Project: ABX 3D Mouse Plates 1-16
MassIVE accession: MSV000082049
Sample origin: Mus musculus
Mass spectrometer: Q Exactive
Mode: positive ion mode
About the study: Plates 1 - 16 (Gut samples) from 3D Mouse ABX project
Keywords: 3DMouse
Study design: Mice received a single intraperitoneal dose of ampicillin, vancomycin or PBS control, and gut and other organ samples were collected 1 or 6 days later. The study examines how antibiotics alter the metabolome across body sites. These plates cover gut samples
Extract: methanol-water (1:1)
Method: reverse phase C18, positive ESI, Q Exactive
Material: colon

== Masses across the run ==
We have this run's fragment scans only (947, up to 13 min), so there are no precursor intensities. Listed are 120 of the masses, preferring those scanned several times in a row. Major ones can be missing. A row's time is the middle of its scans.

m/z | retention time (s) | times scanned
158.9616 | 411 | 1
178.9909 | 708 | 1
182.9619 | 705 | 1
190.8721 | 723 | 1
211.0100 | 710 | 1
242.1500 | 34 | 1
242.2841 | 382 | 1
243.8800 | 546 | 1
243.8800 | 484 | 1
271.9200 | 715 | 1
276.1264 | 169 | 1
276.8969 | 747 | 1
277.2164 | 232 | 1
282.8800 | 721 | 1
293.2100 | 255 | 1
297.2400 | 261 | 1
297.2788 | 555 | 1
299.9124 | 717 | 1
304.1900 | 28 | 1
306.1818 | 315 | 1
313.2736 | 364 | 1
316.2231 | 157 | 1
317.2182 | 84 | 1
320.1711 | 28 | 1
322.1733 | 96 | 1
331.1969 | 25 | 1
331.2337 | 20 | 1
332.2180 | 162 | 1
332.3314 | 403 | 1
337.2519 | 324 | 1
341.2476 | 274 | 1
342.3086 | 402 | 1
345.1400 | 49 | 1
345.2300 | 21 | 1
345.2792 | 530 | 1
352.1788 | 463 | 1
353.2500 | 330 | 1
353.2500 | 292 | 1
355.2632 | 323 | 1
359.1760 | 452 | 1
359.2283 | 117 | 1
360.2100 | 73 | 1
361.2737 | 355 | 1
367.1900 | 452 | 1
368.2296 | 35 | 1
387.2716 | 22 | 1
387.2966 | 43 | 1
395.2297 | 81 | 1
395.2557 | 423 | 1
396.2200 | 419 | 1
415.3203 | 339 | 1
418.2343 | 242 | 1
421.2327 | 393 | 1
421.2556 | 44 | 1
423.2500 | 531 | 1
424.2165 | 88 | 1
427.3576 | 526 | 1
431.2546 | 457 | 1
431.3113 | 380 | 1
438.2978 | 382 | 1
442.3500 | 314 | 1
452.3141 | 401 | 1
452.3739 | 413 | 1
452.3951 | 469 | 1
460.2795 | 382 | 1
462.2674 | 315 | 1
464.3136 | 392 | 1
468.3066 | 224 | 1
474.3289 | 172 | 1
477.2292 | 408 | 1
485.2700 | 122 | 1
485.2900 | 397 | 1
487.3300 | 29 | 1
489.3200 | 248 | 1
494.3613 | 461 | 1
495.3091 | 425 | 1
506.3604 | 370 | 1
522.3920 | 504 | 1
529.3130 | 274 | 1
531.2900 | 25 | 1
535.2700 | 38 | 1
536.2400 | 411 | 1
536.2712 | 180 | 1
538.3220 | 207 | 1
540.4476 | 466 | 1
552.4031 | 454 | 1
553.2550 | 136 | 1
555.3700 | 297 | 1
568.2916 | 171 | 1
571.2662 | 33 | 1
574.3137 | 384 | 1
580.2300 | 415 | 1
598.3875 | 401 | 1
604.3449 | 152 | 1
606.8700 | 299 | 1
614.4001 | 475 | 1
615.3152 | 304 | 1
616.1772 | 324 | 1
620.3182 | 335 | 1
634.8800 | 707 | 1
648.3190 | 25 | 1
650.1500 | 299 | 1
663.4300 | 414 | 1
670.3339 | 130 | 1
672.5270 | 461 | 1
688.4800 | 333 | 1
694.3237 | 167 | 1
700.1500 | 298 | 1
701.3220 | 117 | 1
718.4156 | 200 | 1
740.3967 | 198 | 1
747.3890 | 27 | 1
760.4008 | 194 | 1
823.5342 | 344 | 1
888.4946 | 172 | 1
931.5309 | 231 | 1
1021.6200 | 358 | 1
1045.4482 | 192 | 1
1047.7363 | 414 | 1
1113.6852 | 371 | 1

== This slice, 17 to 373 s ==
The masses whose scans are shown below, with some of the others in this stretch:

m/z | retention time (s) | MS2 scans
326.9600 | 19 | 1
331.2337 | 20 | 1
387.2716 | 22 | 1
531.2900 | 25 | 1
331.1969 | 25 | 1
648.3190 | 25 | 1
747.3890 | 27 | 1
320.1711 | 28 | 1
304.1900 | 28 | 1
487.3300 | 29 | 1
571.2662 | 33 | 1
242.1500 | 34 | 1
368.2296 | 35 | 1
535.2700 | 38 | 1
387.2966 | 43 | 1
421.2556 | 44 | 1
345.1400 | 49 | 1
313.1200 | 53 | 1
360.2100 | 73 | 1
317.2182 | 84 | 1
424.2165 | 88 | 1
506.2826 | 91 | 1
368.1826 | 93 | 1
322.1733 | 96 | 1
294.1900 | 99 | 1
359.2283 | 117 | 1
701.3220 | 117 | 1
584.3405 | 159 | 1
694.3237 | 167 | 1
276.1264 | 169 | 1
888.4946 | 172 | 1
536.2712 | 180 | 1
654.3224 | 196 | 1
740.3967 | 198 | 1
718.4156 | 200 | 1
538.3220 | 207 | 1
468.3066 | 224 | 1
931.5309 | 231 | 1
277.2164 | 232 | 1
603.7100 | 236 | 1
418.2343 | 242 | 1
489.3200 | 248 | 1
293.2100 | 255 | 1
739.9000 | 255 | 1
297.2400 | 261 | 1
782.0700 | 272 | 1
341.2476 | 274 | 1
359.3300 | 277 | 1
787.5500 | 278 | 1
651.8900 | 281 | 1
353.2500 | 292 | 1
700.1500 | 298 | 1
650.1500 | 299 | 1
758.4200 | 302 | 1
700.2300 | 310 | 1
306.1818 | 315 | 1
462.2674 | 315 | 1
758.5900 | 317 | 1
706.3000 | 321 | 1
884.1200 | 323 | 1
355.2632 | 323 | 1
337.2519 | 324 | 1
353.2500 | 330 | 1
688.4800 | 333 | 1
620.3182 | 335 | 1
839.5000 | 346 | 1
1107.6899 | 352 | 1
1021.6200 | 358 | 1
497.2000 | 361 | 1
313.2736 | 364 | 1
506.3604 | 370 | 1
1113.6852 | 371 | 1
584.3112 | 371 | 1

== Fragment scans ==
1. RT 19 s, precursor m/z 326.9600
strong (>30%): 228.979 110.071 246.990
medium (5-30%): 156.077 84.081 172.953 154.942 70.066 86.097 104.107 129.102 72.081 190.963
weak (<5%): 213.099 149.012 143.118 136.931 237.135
By mass alone: 110.071 C5H8N3+, 104.107 C5H14NO+, 86.097 C5H12N+, 84.081 C5H10N+, 72.081 C4H10N+, 70.066 C4H8N+. Often a marker: 110.071 (histidine immonium), 84.081 (lysine or pipecolate immonium); isomers are possible.

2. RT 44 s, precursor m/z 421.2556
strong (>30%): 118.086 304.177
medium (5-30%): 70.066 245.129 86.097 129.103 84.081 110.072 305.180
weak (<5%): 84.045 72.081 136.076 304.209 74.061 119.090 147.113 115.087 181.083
By mass alone: 129.103 C6H13N2O+, 118.086 C5H12NO2+, 110.072 C5H8N3+, 86.097 C5H12N+, 84.081 C5H10N+, 70.066 C4H8N+. Often a marker: 70.066 (proline immonium); isomers are possible.

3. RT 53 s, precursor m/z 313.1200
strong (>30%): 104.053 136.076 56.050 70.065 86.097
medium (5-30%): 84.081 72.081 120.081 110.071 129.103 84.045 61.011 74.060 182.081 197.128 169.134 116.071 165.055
C14H21N2O4S+; most likely C14H20N2O4S as [M+H]+. No structure assigned. (p = 0.89).
Structure candidates for C14H20N2O4S [M+H]+, most likely first:
- Methionyl-tyrosine, CSCCC(N)C(=O)NC(Cc1ccc(O)cc1)C(=O)O 49%
- Tyr-Met, CSCCC(NC(=O)C(N)Cc1ccc(O)cc1)C(=O)O 4%
- something else 47%
Fragment ions:
- 197.128 C10H17N2O2+
- 182.081 C9H12NO3+
- 169.134 C9H17N2O+
- 165.055 C9H9O3+
- 136.076 C8H10NO+
- 129.103 C6H13N2O+
- 120.081 C8H10N+
- 116.071 C5H10NO2+
- 104.053 C4H10NS+
- 86.097 C5H12N+
- 84.081 C5H10N+
- 84.045 C4H6NO+
- 74.060 C3H8NO+
- 72.081 C4H10N+
- 70.065 C4H8N+
- 61.011 C2H5S+
- 56.050 C3H6N+

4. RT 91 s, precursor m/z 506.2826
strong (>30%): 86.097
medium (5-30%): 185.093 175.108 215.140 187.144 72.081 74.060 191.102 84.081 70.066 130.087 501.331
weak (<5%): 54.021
Ion formula probably C21H40N5O9+. (p = 0.65).
Structure candidates for C21H39N5O9 [M+H]+, most likely first:
- CC(C)CC(NC(=O)C(NC(=O)C(N)C(C)O)C(C)O)C(=O)NC(C(=O)NC(C)C(=O)O)C(C)O (in silico) 11%
- something else 89%
Fragment ions:
- 215.140 C10H19N2O3+
- 191.102 C7H15N2O4+
- 187.144 C9H19N2O2+
- 185.093 C8H13N2O3+
- 175.108 C7H15N2O3+
- 130.087 C6H12NO2+
- 86.097 C5H12N+
- 84.081 C5H10N+
- 74.060 C3H8NO+
- 72.081 C4H10N+
- 70.066 C4H8N+

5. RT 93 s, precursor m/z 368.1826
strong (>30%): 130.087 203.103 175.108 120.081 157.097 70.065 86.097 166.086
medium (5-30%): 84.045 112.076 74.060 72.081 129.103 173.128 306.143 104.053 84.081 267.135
[M+H]+ of C17H25N3O6; a weak lead is Thr-Thr-Phe, CC(O)C(N)C(=O)NC(C(=O)NC(Cc1ccccc1)C(=O)O)C(C)O or something close to it. (p = 0.67).
Fragment ions:
- 203.103 C8H15N2O4+
- 175.108 C7H15N2O3+
- 173.128 C8H17N2O2+
- 166.086 C9H12NO2+
- 157.097 C7H13N2O2+
- 130.087 C6H12NO2+
- 129.103 C6H13N2O+
- 120.081 C8H10N+
- 112.076 C6H10NO+
- 86.097 C5H12N+
- 84.081 C5H10N+
- 84.045 C4H6NO+
- 74.060 C3H8NO+
- 72.081 C4H10N+
- 70.065 C4H8N+

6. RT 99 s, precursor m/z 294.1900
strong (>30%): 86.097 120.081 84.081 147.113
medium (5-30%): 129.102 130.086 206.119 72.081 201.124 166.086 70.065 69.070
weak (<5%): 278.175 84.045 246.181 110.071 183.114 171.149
By mass alone: 147.113 C6H15N2O2+, 130.086 C6H12NO2+, 129.102 C6H13N2O+, 120.081 C8H10N+, 86.097 C5H12N+, 84.081 C5H10N+, 72.081 C4H10N+, 70.065 C4H8N+, 69.070 C5H9+. Often a marker: 120.081 (phenylalanine immonium), 86.097 (leucine or isoleucine immonium), 84.081 (lysine or pipecolate immonium); isomers are possible.

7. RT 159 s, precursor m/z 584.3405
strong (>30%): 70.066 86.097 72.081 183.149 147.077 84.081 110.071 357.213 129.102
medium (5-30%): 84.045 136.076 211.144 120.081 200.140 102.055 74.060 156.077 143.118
Ion formula probably C26H46N7O8+. (p = 0.55).
Fragment ions:
- 357.213 C16H29N4O5+
- 211.144 C11H19N2O2+
- 200.140 C9H18N3O2+
- 183.149 C10H19N2O+
- 156.077 C6H10N3O2+
- 147.077 C5H11N2O3+
- 143.118 C7H15N2O+
- 136.076 C8H10NO+
- 129.102 C6H13N2O+
- 120.081 C8H10N+
- 110.071 C5H8N3+
- 102.055 C4H8NO2+
- 86.097 C5H12N+
- 84.081 C5H10N+
- 84.045 C4H6NO+
- 74.060 C3H8NO+
- 72.081 C4H10N+
- 70.066 C4H8N+

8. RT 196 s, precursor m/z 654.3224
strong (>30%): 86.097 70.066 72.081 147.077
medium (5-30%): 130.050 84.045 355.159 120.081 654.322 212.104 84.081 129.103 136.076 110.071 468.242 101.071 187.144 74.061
Ion formula probably C30H45N7NaO8+. Another ion of the same compound would help confirm this. (p = 0.73).
Fragment ions:
- 654.322 precursor
- 468.242 C19H35N5NaO7+
- 355.159 C13H24N4NaO6+
- 212.104 C9H14N3O3+
- 187.144 C9H19N2O2+
- 147.077 C5H11N2O3+
- 136.076 C8H10NO+
- 130.050 C5H8NO3+
- 129.103 C6H13N2O+
- 120.081 C8H10N+
- 110.071 C5H8N3+
- 101.071 C4H9N2O+
- 86.097 C5H12N+
- 84.081 C5H10N+
- 84.045 C4H6NO+
- 74.061 C3H8NO+
- 72.081 C4H10N+
- 70.066 C4H8N+

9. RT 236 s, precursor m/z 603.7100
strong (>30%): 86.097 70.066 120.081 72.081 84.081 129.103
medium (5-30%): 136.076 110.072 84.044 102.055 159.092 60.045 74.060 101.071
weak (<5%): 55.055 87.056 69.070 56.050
By mass alone: 159.092 C10H11N2+, 136.076 C8H10NO+, 129.103 C6H13N2O+, 120.081 C8H10N+, 110.072 C5H8N3+, 102.055 C4H8NO2+, 101.071 C4H9N2O+, 86.097 C5H12N+, 84.081 C5H10N+, 84.044 C4H6NO+, 74.060 C3H8NO+, 72.081 C4H10N+, 70.066 C4H8N+, 60.045 C2H6NO+. Often a marker: 136.076 (tyrosine immonium), 120.081 (phenylalanine immonium), 110.072 (histidine immonium); isomers are possible.

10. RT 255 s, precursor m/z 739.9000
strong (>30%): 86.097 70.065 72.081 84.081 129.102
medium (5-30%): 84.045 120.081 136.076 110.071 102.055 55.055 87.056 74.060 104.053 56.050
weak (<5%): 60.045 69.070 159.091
By mass alone: 136.076 C8H10NO+, 129.102 C6H13N2O+, 120.081 C8H10N+, 110.071 C5H8N3+, 102.055 C4H8NO2+, 87.056 C3H7N2O+, 86.097 C5H12N+, 84.081 C5H10N+, 84.045 C4H6NO+, 74.060 C3H8NO+, 72.081 C4H10N+, 70.065 C4H8N+, 56.050 C3H6N+, 55.055 C4H7+. Often a marker: 136.076 (tyrosine immonium), 120.081 (phenylalanine immonium), 110.071 (histidine immonium); isomers are possible.

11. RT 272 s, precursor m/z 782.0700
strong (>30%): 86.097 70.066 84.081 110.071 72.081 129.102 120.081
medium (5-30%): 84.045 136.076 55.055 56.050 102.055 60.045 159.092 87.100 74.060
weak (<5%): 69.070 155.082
By mass alone: 159.092 C10H11N2+, 136.076 C8H10NO+, 129.102 C6H13N2O+, 120.081 C8H10N+, 110.071 C5H8N3+, 102.055 C4H8NO2+, 86.097 C5H12N+, 84.081 C5H10N+, 84.045 C4H6NO+, 74.060 C3H8NO+, 72.081 C4H10N+, 70.066 C4H8N+, 60.045 C2H6NO+, 56.050 C3H6N+, 55.055 C4H7+. Often a marker: 136.076 (tyrosine immonium), 120.081 (phenylalanine immonium), 110.071 (histidine immonium); isomers are possible.

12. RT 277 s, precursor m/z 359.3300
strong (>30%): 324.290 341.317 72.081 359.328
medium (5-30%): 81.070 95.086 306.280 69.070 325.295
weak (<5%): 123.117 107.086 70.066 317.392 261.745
By mass alone: 95.086 C7H11+, 81.070 C6H9+, 72.081 C4H10N+, 69.070 C5H9+.

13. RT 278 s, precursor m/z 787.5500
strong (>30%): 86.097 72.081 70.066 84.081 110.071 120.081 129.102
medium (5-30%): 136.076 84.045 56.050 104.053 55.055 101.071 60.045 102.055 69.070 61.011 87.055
By mass alone: 136.076 C8H10NO+, 129.102 C6H13N2O+, 120.081 C8H10N+, 110.071 C5H8N3+, 102.055 C4H8NO2+, 101.071 C4H9N2O+, 87.055 C3H7N2O+, 86.097 C5H12N+, 84.081 C5H10N+, 84.045 C4H6NO+, 72.081 C4H10N+, 70.066 C4H8N+, 69.070 C5H9+, 60.045 C2H6NO+, 56.050 C3H6N+, 55.055 C4H7+. Often a marker: 136.076 (tyrosine immonium), 120.081 (phenylalanine immonium), 110.071 (histidine immonium); isomers are possible.

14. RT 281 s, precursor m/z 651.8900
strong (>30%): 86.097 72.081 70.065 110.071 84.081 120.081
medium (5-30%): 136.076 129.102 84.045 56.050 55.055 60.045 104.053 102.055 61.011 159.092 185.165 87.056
By mass alone: 159.092 C10H11N2+, 136.076 C8H10NO+, 129.102 C6H13N2O+, 120.081 C8H10N+, 110.071 C5H8N3+, 102.055 C4H8NO2+, 87.056 C3H7N2O+, 86.097 C5H12N+, 84.081 C5H10N+, 84.045 C4H6NO+, 72.081 C4H10N+, 70.065 C4H8N+, 60.045 C2H6NO+, 56.050 C3H6N+, 55.055 C4H7+. Often a marker: 136.076 (tyrosine immonium), 120.081 (phenylalanine immonium), 110.071 (histidine immonium); isomers are possible.

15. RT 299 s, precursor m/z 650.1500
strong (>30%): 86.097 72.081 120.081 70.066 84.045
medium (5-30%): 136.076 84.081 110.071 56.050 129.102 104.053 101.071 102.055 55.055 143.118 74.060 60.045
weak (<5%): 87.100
By mass alone: 136.076 C8H10NO+, 129.102 C6H13N2O+, 120.081 C8H10N+, 110.071 C5H8N3+, 102.055 C4H8NO2+, 101.071 C4H9N2O+, 86.097 C5H12N+, 84.081 C5H10N+, 84.045 C4H6NO+, 74.060 C3H8NO+, 72.081 C4H10N+, 70.066 C4H8N+, 60.045 C2H6NO+, 56.050 C3H6N+, 55.055 C4H7+. Often a marker: 136.076 (tyrosine immonium), 120.081 (phenylalanine immonium), 110.071 (histidine immonium); isomers are possible.

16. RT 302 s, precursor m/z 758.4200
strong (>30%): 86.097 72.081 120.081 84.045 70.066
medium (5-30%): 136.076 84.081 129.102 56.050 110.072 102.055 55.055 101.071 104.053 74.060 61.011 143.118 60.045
By mass alone: 143.118 C7H15N2O+, 136.076 C8H10NO+, 129.102 C6H13N2O+, 120.081 C8H10N+, 110.072 C5H8N3+, 102.055 C4H8NO2+, 101.071 C4H9N2O+, 86.097 C5H12N+, 84.081 C5H10N+, 84.045 C4H6NO+, 74.060 C3H8NO+, 72.081 C4H10N+, 70.066 C4H8N+, 60.045 C2H6NO+, 56.050 C3H6N+, 55.055 C4H7+. Often a marker: 136.076 (tyrosine immonium), 120.081 (phenylalanine immonium), 110.072 (histidine immonium); isomers are possible.

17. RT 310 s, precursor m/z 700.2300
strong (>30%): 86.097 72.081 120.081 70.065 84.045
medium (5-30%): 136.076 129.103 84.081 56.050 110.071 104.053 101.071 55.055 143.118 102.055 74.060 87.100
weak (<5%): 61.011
By mass alone: 143.118 C7H15N2O+, 136.076 C8H10NO+, 129.103 C6H13N2O+, 120.081 C8H10N+, 110.071 C5H8N3+, 102.055 C4H8NO2+, 101.071 C4H9N2O+, 86.097 C5H12N+, 84.081 C5H10N+, 84.045 C4H6NO+, 74.060 C3H8NO+, 72.081 C4H10N+, 70.065 C4H8N+, 56.050 C3H6N+, 55.055 C4H7+. Often a marker: 136.076 (tyrosine immonium), 120.081 (phenylalanine immonium), 86.097 (leucine or isoleucine immonium); isomers are possible. Formula candidates: C35H39N3NaO9S+ 0.10.

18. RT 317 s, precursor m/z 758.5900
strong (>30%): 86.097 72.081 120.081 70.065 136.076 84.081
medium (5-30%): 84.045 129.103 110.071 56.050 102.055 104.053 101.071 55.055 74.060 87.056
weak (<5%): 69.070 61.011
By mass alone: 136.076 C8H10NO+, 129.103 C6H13N2O+, 120.081 C8H10N+, 110.071 C5H8N3+, 102.055 C4H8NO2+, 101.071 C4H9N2O+, 87.056 C3H7N2O+, 86.097 C5H12N+, 84.081 C5H10N+, 84.045 C4H6NO+, 74.060 C3H8NO+, 72.081 C4H10N+, 70.065 C4H8N+, 56.050 C3H6N+, 55.055 C4H7+. Often a marker: 136.076 (tyrosine immonium), 120.081 (phenylalanine immonium), 110.071 (histidine immonium); isomers are possible. Formula candidates: C41H80N3O9+ 0.10.

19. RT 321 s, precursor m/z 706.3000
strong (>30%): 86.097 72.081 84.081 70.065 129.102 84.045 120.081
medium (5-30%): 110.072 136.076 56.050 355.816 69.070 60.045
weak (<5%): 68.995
Formula candidates: C28H49N3NaO16+ 0.78. If right, neutral C28H49N3O16, [M+Na]+. Under C28H49N3NaO16+: fragment formulas: 136.076 C8H10NO+, 129.102 C6H13N2O+, 120.081 C8H10N+, 110.072 C5H8N3+, 86.097 C5H12N+, 84.081 C5H10N+, 84.045 C4H6NO+, 72.081 C4H10N+, 70.065 C4H8N+, 69.070 C5H9+, 68.995 CH2NaO2+, 60.045 C2H6NO+, 56.050 C3H6N+.

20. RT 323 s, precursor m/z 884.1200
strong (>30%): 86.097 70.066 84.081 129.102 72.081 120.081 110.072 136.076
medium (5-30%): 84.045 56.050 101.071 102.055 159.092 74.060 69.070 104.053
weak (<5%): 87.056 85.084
By mass alone: 159.092 C10H11N2+, 136.076 C8H10NO+, 129.102 C6H13N2O+, 120.081 C8H10N+, 110.072 C5H8N3+, 102.055 C4H8NO2+, 101.071 C4H9N2O+, 86.097 C5H12N+, 84.081 C5H10N+, 84.045 C4H6NO+, 74.060 C3H8NO+, 72.081 C4H10N+, 70.066 C4H8N+, 69.070 C5H9+, 56.050 C3H6N+. Often a marker: 136.076 (tyrosine immonium), 120.081 (phenylalanine immonium), 110.072 (histidine immonium); isomers are possible.

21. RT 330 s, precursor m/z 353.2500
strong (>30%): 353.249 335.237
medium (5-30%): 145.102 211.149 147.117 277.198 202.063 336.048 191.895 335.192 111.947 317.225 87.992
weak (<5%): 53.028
By mass alone: 147.117 C11H15+, 145.102 C11H13+.

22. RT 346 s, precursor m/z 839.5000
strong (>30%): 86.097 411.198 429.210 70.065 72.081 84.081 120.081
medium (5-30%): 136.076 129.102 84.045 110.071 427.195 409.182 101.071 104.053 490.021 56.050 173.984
By mass alone: 136.076 C8H10NO+, 129.102 C6H13N2O+, 120.081 C8H10N+, 110.071 C5H8N3+, 101.071 C4H9N2O+, 86.097 C5H12N+, 84.081 C5H10N+, 84.045 C4H6NO+, 72.081 C4H10N+, 70.065 C4H8N+, 56.050 C3H6N+. Often a marker: 136.076 (tyrosine immonium), 120.081 (phenylalanine immonium), 110.071 (histidine immonium); isomers are possible.

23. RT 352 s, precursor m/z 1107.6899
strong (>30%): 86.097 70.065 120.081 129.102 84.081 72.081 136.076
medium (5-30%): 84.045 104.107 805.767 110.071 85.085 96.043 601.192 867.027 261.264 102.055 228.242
By mass alone: 136.076 C8H10NO+, 129.102 C6H13N2O+, 120.081 C8H10N+, 110.071 C5H8N3+, 104.107 C5H14NO+, 102.055 C4H8NO2+, 86.097 C5H12N+, 84.081 C5H10N+, 84.045 C4H6NO+, 72.081 C4H10N+, 70.065 C4H8N+. Often a marker: 136.076 (tyrosine immonium), 120.081 (phenylalanine immonium), 86.097 (leucine or isoleucine immonium); isomers are possible.

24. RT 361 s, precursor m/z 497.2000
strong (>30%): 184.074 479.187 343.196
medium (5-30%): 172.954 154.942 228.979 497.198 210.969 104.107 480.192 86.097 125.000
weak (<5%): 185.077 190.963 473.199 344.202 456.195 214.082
By mass alone: 104.107 C5H14NO+, 86.097 C5H12N+.

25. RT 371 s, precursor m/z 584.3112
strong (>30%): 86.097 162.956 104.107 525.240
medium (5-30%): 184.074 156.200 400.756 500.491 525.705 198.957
Losses from the precursor: C3H9N to 525.240. By mass alone: 104.107 C5H14NO+, 86.097 C5H12N+. Often a marker: 104.107 (choline); isomers are possible.

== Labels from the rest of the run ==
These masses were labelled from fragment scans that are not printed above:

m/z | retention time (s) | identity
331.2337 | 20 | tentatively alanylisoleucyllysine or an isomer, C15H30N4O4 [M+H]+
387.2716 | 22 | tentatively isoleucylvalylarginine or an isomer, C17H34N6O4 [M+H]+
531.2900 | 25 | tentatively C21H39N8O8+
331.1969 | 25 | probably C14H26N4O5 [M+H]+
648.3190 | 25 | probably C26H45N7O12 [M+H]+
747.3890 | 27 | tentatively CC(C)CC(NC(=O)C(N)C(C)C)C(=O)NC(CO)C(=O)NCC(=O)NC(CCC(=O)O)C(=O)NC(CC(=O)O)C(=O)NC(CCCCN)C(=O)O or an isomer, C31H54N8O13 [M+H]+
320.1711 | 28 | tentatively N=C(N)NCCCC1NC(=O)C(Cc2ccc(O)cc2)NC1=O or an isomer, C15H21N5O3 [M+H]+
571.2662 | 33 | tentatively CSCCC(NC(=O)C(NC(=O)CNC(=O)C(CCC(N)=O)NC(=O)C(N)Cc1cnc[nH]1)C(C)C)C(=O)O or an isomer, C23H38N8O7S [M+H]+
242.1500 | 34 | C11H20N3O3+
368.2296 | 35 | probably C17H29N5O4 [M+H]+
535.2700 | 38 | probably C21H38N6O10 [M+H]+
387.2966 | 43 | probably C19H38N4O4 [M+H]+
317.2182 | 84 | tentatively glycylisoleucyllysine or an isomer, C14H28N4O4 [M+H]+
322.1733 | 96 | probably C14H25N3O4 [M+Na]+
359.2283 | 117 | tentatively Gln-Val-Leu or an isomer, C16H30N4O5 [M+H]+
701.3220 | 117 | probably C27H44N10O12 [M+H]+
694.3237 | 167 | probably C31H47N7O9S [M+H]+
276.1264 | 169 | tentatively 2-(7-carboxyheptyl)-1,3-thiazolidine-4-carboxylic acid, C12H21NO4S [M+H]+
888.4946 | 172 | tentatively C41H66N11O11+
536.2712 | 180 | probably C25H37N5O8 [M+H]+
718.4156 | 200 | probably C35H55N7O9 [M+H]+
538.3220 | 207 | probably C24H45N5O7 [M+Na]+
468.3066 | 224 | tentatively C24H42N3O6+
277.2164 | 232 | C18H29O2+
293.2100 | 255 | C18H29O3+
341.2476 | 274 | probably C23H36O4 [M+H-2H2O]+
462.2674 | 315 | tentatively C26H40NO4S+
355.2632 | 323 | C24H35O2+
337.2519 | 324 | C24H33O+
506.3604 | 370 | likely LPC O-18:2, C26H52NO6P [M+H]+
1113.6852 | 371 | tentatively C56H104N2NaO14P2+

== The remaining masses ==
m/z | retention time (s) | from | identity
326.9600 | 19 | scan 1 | not assigned
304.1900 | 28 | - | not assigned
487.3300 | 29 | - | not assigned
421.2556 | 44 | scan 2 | not assigned
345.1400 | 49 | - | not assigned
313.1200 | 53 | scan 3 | probably C14H20N2O4S [M+H]+
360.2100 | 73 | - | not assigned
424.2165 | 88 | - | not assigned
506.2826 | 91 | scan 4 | tentatively C21H40N5O9+
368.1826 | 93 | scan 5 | tentatively Thr-Thr-Phe or an isomer, C17H25N3O6 [M+H]+
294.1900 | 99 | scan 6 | not assigned
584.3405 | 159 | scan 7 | tentatively C26H46N7O8+
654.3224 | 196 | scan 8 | tentatively C30H45N7NaO8+
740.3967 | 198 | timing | probably [M+Na]+ of the molecule that gives 718.4156 (C35H55N7O9)
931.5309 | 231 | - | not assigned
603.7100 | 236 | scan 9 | not assigned
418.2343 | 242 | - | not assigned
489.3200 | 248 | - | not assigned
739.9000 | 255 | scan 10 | not assigned
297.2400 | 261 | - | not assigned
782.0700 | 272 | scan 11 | not assigned
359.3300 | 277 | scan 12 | not assigned
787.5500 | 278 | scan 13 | not assigned
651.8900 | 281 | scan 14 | not assigned
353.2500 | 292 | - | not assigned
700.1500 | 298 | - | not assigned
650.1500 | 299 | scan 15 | not assigned
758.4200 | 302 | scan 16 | not assigned
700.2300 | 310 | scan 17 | not assigned
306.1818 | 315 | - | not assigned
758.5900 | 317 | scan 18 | not assigned
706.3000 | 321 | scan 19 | not assigned
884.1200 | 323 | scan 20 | not assigned
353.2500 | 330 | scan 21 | not assigned
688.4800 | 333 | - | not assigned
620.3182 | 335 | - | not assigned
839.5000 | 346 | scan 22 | not assigned
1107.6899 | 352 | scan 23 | not assigned
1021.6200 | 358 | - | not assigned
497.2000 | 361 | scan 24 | not assigned
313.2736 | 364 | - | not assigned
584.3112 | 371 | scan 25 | not assigned

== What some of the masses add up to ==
- At 200 s, 2 masses probably come from one molecule, C35H55N7O9: 718.4156 [M+H]+ and 740.3967 [M+Na]+.